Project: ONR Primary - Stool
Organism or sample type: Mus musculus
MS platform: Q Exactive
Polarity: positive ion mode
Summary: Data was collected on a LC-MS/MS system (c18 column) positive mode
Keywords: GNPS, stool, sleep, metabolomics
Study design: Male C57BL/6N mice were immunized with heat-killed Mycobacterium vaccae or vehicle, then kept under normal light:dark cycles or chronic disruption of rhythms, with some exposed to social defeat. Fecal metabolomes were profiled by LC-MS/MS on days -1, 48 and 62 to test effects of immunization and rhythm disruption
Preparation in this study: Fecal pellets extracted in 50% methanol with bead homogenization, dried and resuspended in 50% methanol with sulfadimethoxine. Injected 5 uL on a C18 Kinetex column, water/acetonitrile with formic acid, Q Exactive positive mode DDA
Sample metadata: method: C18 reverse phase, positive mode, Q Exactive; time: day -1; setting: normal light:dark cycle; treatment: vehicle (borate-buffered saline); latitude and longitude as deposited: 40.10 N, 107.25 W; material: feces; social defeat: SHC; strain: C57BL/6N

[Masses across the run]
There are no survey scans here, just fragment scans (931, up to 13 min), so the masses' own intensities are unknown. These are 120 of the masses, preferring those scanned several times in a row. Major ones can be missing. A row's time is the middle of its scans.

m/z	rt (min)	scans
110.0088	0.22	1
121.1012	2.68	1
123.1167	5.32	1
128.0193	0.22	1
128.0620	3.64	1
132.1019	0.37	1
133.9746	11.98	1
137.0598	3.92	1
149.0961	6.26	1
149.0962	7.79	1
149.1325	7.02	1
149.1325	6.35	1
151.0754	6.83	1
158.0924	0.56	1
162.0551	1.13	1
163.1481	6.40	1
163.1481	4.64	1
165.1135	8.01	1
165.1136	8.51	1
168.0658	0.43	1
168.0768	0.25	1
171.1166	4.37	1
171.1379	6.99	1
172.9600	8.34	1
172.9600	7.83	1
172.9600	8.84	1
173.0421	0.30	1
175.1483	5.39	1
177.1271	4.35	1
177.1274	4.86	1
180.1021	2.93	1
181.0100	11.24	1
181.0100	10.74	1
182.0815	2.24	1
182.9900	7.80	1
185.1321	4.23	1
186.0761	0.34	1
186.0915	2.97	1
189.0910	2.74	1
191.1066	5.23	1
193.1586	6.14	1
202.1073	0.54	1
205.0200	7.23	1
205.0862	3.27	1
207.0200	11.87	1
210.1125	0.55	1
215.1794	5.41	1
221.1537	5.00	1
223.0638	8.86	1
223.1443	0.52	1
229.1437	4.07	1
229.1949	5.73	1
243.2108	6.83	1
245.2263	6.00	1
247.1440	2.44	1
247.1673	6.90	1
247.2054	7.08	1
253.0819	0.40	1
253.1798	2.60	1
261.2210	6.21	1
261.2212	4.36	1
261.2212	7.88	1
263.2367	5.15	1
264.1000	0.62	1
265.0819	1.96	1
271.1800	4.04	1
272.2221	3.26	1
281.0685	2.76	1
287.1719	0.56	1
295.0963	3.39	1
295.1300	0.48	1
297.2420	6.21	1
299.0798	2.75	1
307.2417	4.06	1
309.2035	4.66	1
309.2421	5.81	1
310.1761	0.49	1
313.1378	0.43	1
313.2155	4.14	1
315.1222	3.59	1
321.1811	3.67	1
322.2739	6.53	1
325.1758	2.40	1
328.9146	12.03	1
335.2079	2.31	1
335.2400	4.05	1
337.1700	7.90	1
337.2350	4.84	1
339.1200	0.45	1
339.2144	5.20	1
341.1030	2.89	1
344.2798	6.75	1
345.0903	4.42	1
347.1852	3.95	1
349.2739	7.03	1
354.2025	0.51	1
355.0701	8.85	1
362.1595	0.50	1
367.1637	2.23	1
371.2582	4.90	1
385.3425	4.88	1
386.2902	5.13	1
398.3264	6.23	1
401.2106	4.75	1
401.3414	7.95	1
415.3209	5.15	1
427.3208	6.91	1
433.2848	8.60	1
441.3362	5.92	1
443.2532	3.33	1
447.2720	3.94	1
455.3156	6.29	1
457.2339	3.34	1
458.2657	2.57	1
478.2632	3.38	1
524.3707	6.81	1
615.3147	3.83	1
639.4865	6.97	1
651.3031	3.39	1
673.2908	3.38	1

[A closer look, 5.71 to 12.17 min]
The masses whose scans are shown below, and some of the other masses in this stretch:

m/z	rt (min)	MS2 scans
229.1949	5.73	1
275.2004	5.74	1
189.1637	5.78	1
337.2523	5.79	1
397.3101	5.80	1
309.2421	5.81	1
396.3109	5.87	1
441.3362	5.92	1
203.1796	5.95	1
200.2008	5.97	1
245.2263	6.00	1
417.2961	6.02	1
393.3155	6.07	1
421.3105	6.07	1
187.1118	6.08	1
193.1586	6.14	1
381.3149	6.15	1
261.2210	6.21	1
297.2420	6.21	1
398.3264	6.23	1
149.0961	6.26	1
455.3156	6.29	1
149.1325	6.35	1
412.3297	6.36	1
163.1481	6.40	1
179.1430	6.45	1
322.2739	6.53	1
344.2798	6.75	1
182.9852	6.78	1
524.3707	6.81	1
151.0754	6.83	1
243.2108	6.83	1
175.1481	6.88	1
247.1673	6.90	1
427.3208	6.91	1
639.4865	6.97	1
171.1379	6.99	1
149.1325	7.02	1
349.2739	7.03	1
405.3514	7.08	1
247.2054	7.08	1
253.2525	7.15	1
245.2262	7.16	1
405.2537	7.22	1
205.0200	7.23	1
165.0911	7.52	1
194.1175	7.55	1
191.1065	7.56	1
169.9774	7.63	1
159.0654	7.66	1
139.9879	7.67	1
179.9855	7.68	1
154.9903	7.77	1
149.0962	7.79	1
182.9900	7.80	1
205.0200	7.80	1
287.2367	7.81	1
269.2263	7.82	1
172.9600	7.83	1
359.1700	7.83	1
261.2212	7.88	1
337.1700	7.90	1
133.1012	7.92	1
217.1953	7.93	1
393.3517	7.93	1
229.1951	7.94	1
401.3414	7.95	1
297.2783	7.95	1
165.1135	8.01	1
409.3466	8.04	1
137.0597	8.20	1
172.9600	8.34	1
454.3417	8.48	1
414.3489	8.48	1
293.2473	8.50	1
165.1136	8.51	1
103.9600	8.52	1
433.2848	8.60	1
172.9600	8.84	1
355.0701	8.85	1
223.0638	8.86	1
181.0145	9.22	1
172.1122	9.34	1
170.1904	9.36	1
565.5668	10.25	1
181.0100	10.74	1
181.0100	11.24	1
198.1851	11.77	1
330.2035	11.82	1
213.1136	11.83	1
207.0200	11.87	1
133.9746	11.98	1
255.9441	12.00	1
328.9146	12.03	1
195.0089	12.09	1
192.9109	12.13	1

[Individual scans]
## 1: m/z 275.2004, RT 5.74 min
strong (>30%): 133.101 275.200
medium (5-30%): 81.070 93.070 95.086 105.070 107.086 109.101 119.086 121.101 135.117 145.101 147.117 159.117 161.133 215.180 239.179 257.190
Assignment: Ion formula C18H27O2+; adduct and structure open. Likely class: Fatty Acyls.
Assigned peaks:
  81.070 = C6H9+
  93.070 = C7H9+
  95.086 = C7H11+
  105.070 = C8H9+
  107.086 = C8H11+
  109.101 = C8H13+
  119.086 = C9H11+
  121.101 = C9H13+
  133.101 = C10H13+
  135.117 = C10H15+
  145.101 = C11H13+
  147.117 = C11H15+
  159.117 = C12H15+
  161.133 = C12H17+
  215.180 = C16H23+ loss of C2H4O2
  239.179 = C18H23+ loss of 2 H2O
  257.190 = C18H25O+ loss of H2O
  275.200 = C18H27O2+ (precursor)

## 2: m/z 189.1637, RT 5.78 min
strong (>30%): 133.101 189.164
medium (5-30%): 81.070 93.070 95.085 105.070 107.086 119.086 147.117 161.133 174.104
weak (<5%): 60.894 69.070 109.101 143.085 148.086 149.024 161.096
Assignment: Ion formula C14H21+; adduct and structure open.
Assigned peaks:
  69.070 = C5H9+
  81.070 = C6H9+
  93.070 = C7H9+ loss of C7H12
  95.085 = C7H11+ loss of C7H10
  105.070 = C8H9+ loss of C6H12
  107.086 = C8H11+ loss of C6H10
  109.101 = C8H13+ loss of C6H8
  119.086 = C9H11+ loss of C5H10
  133.101 = C10H13+ loss of C4H8
  147.117 = C11H15+ loss of C3H6
  161.133 = C12H17+ loss of C2H4
  189.164 = C14H21+ (precursor)

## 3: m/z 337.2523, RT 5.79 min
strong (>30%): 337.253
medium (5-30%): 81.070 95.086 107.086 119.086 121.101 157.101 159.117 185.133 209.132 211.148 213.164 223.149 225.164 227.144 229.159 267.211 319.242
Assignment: Ion formula C24H33O+; adduct and structure open.
Assigned peaks:
  81.070 = C6H9+
  95.086 = C7H11+
  107.086 = C8H11+
  119.086 = C9H11+
  121.101 = C9H13+
  157.101 = C12H13+
  159.117 = C12H15+
  185.133 = C14H17+
  209.132 = C16H17+
  211.148 = C16H19+
  213.164 = C16H21+
  223.149 = C17H19+
  225.164 = C17H21+
  227.144 = C16H19O+
  229.159 = C16H21O+
  267.211 = C20H27+ loss of C4H6O
  319.242 = C24H31+ loss of H2O
  337.253 = C24H33O+ (precursor)

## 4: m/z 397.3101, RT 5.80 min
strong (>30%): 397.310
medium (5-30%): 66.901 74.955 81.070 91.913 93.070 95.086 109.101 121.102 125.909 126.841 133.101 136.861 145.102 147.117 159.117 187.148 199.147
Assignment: Ion formula C27H41O2+; adduct and structure open. Likely class: Steroids and steroid derivatives.
Candidates, with the chance of each:
  Calcitetrol, C=C1C(=CC=C2CCCC3(C)C2CCC3C(C)CCC(O)C(C)(C)O)CC(O)CC1O as [M+H-2H2O]+ 0.09
  C=C1CCC(O)CC1=CC=C1CCCC2(C)C1CCC2C(C)C=CC=C(C)CO as [M+H]+ 0.08
  C=C1CCC(O)CC1=CC=C1CCCC2(C)C1CCC2C(C)CC#CC(C)(C)O as [M+H]+ 0.05
  C=C1C(=CC=C2CCCC3(C)C2CCC3C(C)CC#CC(C)(C)O)CCCC1O as [M+H]+ 0.03
  3beta,7alpha-Dihydroxy-5-cholestenoate, CC(CCCC(C)C1CCC2C3C(O)C=C4CC(O)CCC4(C)C3CCC12C)C(=O)O as [M+H-2H2O]+ 0.03
  not listed 0.72
Assigned peaks:
  81.070 = C6H9+
  93.070 = C7H9+
  95.086 = C7H11+
  109.101 = C8H13+
  121.102 = C9H13+
  133.101 = C10H13+
  145.102 = C11H13+
  147.117 = C11H15+
  159.117 = C12H15+
  187.148 = C14H19+
  397.310 = C27H41O2+ (precursor)

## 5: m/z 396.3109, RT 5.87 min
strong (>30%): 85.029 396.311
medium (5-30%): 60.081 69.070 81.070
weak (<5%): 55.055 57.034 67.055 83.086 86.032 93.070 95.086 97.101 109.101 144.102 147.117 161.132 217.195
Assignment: Ion formula C23H42NO4+; adduct and structure open. Likely class: Fatty Acyls.
Assigned peaks:
  60.081 = C3H10N+
  69.070 = C5H9+
  81.070 = C6H9+
  85.029 = C4H5O2+
  396.311 = C23H42NO4+ (precursor)

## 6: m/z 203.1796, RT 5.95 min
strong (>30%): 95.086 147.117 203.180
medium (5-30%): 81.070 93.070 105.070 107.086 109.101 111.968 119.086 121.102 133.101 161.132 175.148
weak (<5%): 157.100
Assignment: Ion formula C15H23+; adduct and structure open.
Assigned peaks:
  81.070 = C6H9+
  93.070 = C7H9+
  95.086 = C7H11+
  105.070 = C8H9+ loss of C7H14
  107.086 = C8H11+ loss of C7H12
  109.101 = C8H13+ loss of C7H10
  119.086 = C9H11+ loss of C6H12
  121.102 = C9H13+ loss of C6H10
  133.101 = C10H13+ loss of C5H10
  147.117 = C11H15+ loss of C4H8
  161.132 = C12H17+ loss of C3H6
  175.148 = C13H19+ loss of C2H4
  203.180 = C15H23+ (precursor)

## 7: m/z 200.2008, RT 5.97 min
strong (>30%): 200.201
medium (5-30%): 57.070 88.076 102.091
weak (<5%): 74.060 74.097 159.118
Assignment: Ion C12H26NO+, likely [M+H]+ of C12H25NO; structure open. Likely class: Fatty Acyls.
Candidates for C12H25NO [M+H]+, with the chance of each:
  Dodecanamide, CCCCCCCCCCCC(N)=O 0.38
  N,N-Dimethyldecanamide, CCCCCCCCCC(=O)N(C)C 0.06
  not listed 0.56
Assigned peaks:
  57.070 = C4H9+
  74.060 = C3H8NO+
  74.097 = C4H12N+
  88.076 = C4H10NO+
  102.091 = C5H12NO+ loss of C7H14
  200.201 = C12H26NO+ (precursor)

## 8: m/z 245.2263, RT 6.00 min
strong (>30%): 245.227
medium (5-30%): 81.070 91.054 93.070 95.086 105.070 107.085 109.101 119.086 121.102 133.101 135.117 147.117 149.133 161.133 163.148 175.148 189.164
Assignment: Ion formula C18H29+; adduct and structure open.
Assigned peaks:
  81.070 = C6H9+
  91.054 = C7H7+
  93.070 = C7H9+
  95.086 = C7H11+
  105.070 = C8H9+
  107.085 = C8H11+
  109.101 = C8H13+
  119.086 = C9H11+
  121.102 = C9H13+
  133.101 = C10H13+
  135.117 = C10H15+
  147.117 = C11H15+ loss of C7H14
  149.133 = C11H17+ loss of C7H12
  161.133 = C12H17+ loss of C6H12
  163.148 = C12H19+ loss of C6H10
  175.148 = C13H19+ loss of C5H10
  189.164 = C14H21+ loss of C4H8
  245.227 = C18H29+ (precursor)

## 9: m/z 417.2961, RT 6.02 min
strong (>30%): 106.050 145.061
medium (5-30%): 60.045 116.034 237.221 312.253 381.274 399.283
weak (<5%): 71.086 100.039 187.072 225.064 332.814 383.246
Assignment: Ion C21H41N2O6+, likely [M+H]+ of C21H40N2O6; structure open. Likely class: Carboxylic acids and derivatives.
Candidates for C21H40N2O6 [M+H]+, with the chance of each:
  CCCCCCCCCCCCCC(O)CC(=O)NCC(=O)NC(CO)C(=O)O (in silico) 0.15
  CC(C)CCCCCCCCCCC(O)CC(=O)NCC(=O)NC(CO)C(=O)O (in silico) 0.06
  not listed 0.79
Assigned peaks:
  60.045 = C2H6NO+
  106.050 = C3H8NO3+
  116.034 = C4H6NO3+
  145.061 = C5H9N2O3+
  237.221 = C16H29O+
  312.253 = C18H34NO3+
  381.274 = C21H37N2O4+ loss of 2 H2O

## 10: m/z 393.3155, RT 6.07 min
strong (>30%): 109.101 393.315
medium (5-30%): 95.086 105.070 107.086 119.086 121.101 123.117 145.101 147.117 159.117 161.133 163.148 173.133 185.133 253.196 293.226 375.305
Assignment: Ion formula C28H41O+; adduct and structure open.
Assigned peaks:
  95.086 = C7H11+
  105.070 = C8H9+
  107.086 = C8H11+
  109.101 = C8H13+
  119.086 = C9H11+
  121.101 = C9H13+
  123.117 = C9H15+
  145.101 = C11H13+
  147.117 = C11H15+
  159.117 = C12H15+
  161.133 = C12H17+
  163.148 = C12H19+
  173.133 = C13H17+
  185.133 = C14H17+
  253.196 = C19H25+
  293.226 = C22H29+
  375.305 = C28H39+ loss of H2O
  393.315 = C28H41O+ (precursor)

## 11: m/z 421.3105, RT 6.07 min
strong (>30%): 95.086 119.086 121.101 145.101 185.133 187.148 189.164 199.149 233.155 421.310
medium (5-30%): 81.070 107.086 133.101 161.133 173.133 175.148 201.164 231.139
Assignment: Ion formula C29H41O2+; adduct and structure open.
Assigned peaks:
  81.070 = C6H9+
  95.086 = C7H11+
  107.086 = C8H11+
  119.086 = C9H11+
  121.101 = C9H13+
  133.101 = C10H13+
  145.101 = C11H13+
  161.133 = C12H17+
  173.133 = C13H17+
  175.148 = C13H19+
  185.133 = C14H17+
  187.148 = C14H19+
  189.164 = C14H21+
  199.149 = C15H19+
  201.164 = C15H21+
  231.139 = C15H19O2+
  233.155 = C15H21O2+
  421.310 = C29H41O2+ (precursor)

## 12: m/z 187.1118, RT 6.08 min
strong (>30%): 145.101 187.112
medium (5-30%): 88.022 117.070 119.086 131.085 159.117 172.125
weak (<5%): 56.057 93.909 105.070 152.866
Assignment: Tentative composition C13H15O+.
Assigned peaks:
  117.070 = C9H9+ loss of C4H6O
  119.086 = C9H11+ loss of C4H4O
  131.085 = C10H11+ loss of C3H4O
  145.101 = C11H13+ loss of C2H2O
  159.117 = C12H15+ loss of CO
  187.112 = C13H15O+ (precursor)

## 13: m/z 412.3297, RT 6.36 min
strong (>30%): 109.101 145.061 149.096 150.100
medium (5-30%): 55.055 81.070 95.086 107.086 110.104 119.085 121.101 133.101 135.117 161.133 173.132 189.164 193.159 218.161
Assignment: Fragments with one fitting formula: 173.132 C13H17+, 161.133 C12H17+, 149.096 C10H13O+, 145.061 C5H9N2O3+, 135.117 C10H15+, 133.101 C10H13+, 121.101 C9H13+, 119.085 C9H11+, 109.101 C8H13+, 107.086 C8H11+, 95.086 C7H11+, 81.070 C6H9+, 55.055 C4H7+.

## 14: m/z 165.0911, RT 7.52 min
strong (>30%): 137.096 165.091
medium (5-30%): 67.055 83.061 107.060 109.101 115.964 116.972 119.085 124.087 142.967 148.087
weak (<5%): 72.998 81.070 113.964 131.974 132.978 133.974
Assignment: Tentatively Duroquinone, CC1=C(C)C(=O)C(C)=C(C)C1=O (C10H12O2, [M+H]+).

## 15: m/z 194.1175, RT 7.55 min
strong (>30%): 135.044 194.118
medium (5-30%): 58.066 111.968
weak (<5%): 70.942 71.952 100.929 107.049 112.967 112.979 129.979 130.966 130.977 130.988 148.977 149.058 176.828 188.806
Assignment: Tentatively (4-carboxyphenyl)methyl-trimethylazanium, C[N+](C)(C)Cc1ccc(C(=O)O)cc1 (C11H16NO2, [M]+).
Candidates for C11H16NO2 [M]+, with the chance of each:
  (4-carboxyphenyl)methyl-trimethylazanium, C[N+](C)(C)Cc1ccc(C(=O)O)cc1 0.53
  not listed 0.47
Assigned peaks:
  58.066 = C3H8N+
  107.049 = C7H7O+ loss of C4H9NO
  135.044 = C8H7O2+ loss of C3H9N
  194.118 = C11H16NO2+ (precursor)

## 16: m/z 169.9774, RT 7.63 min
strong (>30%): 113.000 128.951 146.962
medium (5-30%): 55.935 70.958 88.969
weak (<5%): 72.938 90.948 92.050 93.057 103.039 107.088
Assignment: Likely inorganic or metal-containing ion.

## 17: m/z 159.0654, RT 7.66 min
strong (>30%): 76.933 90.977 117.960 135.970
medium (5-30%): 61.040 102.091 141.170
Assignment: Likely inorganic or metal-containing ion.

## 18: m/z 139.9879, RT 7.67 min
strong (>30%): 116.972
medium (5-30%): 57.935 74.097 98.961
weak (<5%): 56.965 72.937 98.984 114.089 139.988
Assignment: Likely inorganic or metal-containing ion.

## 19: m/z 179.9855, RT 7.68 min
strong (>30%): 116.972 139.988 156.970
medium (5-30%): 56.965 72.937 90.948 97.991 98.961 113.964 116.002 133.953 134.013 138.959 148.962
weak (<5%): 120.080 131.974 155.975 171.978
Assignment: Likely iron adduct ion: FeC5H6N3O+.

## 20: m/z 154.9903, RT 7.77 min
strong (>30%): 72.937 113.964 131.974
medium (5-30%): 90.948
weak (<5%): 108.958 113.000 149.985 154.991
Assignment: Likely inorganic or metal-containing ion.

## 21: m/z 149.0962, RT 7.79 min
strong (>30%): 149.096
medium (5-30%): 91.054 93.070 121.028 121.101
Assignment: Ion C10H13O+, likely [M+H]+ of C10H12O; structure open.
Candidates for C10H12O [M+H]+, with the chance of each:
  5-(1-prop-2-ynoxyethyl)cyclopenta-1,3-diene, C#CCOC(C)C1C=CC=C1 0.12
  5-(prop-2-ynoxymethyl)cyclohexa-1,3-diene, C#CCOCC1C=CC=CC1 0.07
  5-methylnona-1,4,6,8-tetraen-3-one, C=CC=CC(C)=CC(=O)C=C 0.05
  not listed 0.76
Assigned peaks:
  91.054 = C7H7+ loss of C3H6O
  93.070 = C7H9+ loss of C3H4O
  121.101 = C9H13+ loss of CO
  149.096 = C10H13O+ (precursor)

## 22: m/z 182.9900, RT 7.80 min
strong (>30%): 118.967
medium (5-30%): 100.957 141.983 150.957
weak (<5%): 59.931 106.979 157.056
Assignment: Likely inorganic or metal-containing ion.

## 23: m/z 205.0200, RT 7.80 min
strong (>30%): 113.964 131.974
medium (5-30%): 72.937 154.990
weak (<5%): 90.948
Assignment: Likely inorganic or metal-containing ion.

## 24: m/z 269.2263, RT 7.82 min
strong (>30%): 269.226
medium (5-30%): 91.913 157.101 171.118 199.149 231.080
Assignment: Ion formula C20H29+; adduct and structure open.

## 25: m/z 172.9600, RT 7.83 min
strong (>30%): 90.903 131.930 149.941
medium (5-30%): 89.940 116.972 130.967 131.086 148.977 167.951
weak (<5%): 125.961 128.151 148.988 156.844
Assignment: Likely inorganic or metal-containing ion.

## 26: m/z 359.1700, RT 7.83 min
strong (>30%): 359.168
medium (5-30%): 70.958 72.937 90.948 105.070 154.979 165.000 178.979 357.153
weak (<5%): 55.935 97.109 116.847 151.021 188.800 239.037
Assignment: Likely iron adduct ion: FeC17H35O2S+. This scan alone may not settle the call.

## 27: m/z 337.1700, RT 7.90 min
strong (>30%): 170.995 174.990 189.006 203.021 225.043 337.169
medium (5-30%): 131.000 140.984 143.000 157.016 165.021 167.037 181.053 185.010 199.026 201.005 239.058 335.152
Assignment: Likely nickel adduct ion: NiC15H35O2S+.

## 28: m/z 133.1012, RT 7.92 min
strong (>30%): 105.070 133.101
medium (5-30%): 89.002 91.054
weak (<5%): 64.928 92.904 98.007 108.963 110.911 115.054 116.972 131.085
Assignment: Ion C10H13+, likely [M+H-H2O]+ of C10H14O; structure open. This scan alone may not settle the call.
Candidates for C10H14O [M+H-H2O]+, with the chance of each:
  4-tert-Butylphenol, CC(C)(C)c1ccc(O)cc1 0.12
  p-Cymen-8-ol, Cc1ccc(C(C)(C)O)cc1 0.04
  Cuminyl alcohol, CC(C)c1ccc(CO)cc1 0.03
  not listed 0.81
Assigned peaks:
  91.054 = C7H7+ loss of C3H6
  105.070 = C8H9+ loss of C2H4
  133.101 = C10H13+ (precursor)

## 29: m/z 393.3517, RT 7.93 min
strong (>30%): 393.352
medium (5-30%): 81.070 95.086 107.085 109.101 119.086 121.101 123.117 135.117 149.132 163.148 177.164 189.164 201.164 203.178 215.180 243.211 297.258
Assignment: Tentative composition C29H45+.
Assigned peaks:
  81.070 = C6H9+
  95.086 = C7H11+
  107.085 = C8H11+
  109.101 = C8H13+
  119.086 = C9H11+
  121.101 = C9H13+
  123.117 = C9H15+
  135.117 = C10H15+
  149.132 = C11H17+
  163.148 = C12H19+
  177.164 = C13H21+
  189.164 = C14H21+
  201.164 = C15H21+
  215.180 = C16H23+
  243.211 = C18H27+
  297.258 = C22H33+ loss of C7H12
  393.352 = C29H45+ (precursor)

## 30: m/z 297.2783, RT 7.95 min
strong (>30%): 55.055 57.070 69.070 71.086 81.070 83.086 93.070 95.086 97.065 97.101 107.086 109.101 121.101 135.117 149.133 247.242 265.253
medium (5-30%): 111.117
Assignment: Tentatively the lipid FA 18:1 methyl ester (C19H36O2, [M+H]+).
Assigned peaks:
  55.055 = C4H7+
  57.070 = C4H9+
  69.070 = C5H9+
  71.086 = C5H11+
  81.070 = C6H9+
  83.086 = C6H11+
  93.070 = C7H9+
  95.086 = C7H11+
  97.065 = C6H9O+
  97.101 = C7H13+
  107.086 = C8H11+
  109.101 = C8H13+
  111.117 = C8H15+
  121.101 = C9H13+
  135.117 = C10H15+
  149.133 = C11H17+
  247.242 = C18H31+
  265.253 = C18H33O+ loss of CH4O

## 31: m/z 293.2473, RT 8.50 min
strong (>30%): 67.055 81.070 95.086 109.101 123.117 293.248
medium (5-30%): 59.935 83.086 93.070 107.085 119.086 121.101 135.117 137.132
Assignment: Probably FA 18:3 methyl ester, C19H32O2, as [M+H]+.
Assigned peaks:
  67.055 = C5H7+
  81.070 = C6H9+
  83.086 = C6H11+
  93.070 = C7H9+
  95.086 = C7H11+
  107.085 = C8H11+
  109.101 = C8H13+
  119.086 = C9H11+
  121.101 = C9H13+
  123.117 = C9H15+
  135.117 = C10H15+
  137.132 = C10H17+
  293.248 = C19H33O2+ (precursor)

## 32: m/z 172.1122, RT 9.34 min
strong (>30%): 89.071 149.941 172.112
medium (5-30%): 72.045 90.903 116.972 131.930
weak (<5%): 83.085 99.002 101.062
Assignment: No confident match or formula.

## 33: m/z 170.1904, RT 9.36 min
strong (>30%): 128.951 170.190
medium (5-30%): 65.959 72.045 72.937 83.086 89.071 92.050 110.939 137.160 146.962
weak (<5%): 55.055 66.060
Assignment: Ion formula C11H24N+; adduct and structure open.

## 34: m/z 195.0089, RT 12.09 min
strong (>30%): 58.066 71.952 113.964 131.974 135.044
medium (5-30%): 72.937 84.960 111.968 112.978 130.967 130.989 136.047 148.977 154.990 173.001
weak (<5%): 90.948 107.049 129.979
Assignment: Likely inorganic or metal-containing ion.

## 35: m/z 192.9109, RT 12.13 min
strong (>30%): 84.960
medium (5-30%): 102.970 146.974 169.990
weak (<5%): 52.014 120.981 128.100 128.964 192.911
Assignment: Likely inorganic or metal-containing ion.

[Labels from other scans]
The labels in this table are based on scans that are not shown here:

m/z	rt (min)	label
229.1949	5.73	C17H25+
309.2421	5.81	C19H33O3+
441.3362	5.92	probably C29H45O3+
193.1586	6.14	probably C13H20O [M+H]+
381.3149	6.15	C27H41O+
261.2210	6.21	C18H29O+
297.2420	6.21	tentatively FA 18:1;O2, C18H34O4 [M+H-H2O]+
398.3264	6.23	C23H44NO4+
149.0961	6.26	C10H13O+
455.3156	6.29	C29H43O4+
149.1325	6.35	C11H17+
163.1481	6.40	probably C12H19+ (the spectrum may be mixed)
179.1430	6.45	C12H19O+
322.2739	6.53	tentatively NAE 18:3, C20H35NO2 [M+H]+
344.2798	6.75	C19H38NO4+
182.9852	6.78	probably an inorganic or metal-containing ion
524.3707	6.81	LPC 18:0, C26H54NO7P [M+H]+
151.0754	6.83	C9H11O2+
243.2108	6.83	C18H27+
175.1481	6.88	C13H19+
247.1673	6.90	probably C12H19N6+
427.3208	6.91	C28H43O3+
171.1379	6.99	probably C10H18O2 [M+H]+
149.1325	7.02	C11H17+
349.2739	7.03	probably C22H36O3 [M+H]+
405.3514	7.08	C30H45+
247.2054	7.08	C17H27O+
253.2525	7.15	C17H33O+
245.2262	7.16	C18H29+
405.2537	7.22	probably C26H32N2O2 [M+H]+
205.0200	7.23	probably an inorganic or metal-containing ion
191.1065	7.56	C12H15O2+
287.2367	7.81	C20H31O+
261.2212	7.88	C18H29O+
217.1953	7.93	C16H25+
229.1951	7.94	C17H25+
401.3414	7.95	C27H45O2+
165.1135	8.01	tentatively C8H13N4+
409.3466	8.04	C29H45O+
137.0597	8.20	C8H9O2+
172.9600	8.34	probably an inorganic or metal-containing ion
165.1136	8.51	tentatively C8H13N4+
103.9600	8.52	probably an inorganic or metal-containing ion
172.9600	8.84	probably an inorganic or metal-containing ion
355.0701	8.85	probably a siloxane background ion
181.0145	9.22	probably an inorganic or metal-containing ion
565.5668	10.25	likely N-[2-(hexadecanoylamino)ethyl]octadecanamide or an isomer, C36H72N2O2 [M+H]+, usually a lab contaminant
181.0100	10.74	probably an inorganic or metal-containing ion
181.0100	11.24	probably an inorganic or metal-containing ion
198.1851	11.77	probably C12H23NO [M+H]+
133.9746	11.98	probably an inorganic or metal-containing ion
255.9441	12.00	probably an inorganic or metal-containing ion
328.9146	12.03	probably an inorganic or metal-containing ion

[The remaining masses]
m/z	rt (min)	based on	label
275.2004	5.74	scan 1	C18H27O2+
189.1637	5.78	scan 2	C14H21+
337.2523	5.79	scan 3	C24H33O+
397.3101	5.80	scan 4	C27H41O2+
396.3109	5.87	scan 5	C23H42NO4+
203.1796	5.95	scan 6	C15H23+
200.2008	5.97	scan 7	probably C12H25NO [M+H]+
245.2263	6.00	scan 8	C18H29+
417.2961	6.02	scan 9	probably C21H40N2O6 [M+H]+
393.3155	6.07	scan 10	C28H41O+
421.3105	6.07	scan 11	C29H41O2+
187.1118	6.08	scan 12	tentatively C13H15O+
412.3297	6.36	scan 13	unknown
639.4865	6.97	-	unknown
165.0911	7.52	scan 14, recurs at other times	tentatively Duroquinone, C10H12O2 [M+H]+ (perhaps background, or a peak's tail)
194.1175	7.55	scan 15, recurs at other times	tentatively (4-carboxyphenyl)methyl-trimethylazanium, C11H16NO2 [M]+, usually a lab contaminant (perhaps background, or a peak's tail)
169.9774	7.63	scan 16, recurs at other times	probably an inorganic or metal-containing ion (perhaps background, or a peak's tail)
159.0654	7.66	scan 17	probably an inorganic or metal-containing ion
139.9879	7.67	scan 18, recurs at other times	probably an inorganic or metal-containing ion (perhaps background, or a peak's tail)
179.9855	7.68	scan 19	probably an iron adduct ion
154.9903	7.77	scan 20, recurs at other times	probably an inorganic or metal-containing ion (perhaps background, or a peak's tail)
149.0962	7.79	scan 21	probably C10H12O [M+H]+
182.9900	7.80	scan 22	probably an inorganic or metal-containing ion
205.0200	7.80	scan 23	probably an inorganic or metal-containing ion
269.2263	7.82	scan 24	probably C20H29+
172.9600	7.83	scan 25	probably an inorganic or metal-containing ion
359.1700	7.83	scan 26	probably an iron adduct ion
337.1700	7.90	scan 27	probably a nickel adduct ion
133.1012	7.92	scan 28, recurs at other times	probably C10H14O [M+H-H2O]+ (perhaps background, or a peak's tail)
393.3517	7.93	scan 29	tentatively C29H45+
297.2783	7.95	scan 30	tentatively FA 18:1 methyl ester, C19H36O2 [M+H]+
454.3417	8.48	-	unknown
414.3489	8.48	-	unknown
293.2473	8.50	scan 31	likely FA 18:3 methyl ester, C19H32O2 [M+H]+
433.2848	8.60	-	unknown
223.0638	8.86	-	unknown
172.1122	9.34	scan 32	unknown
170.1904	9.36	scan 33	probably C11H24N+
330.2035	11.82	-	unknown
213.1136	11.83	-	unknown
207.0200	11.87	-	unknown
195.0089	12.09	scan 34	probably an inorganic or metal-containing ion
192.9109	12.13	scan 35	probably an inorganic or metal-containing ion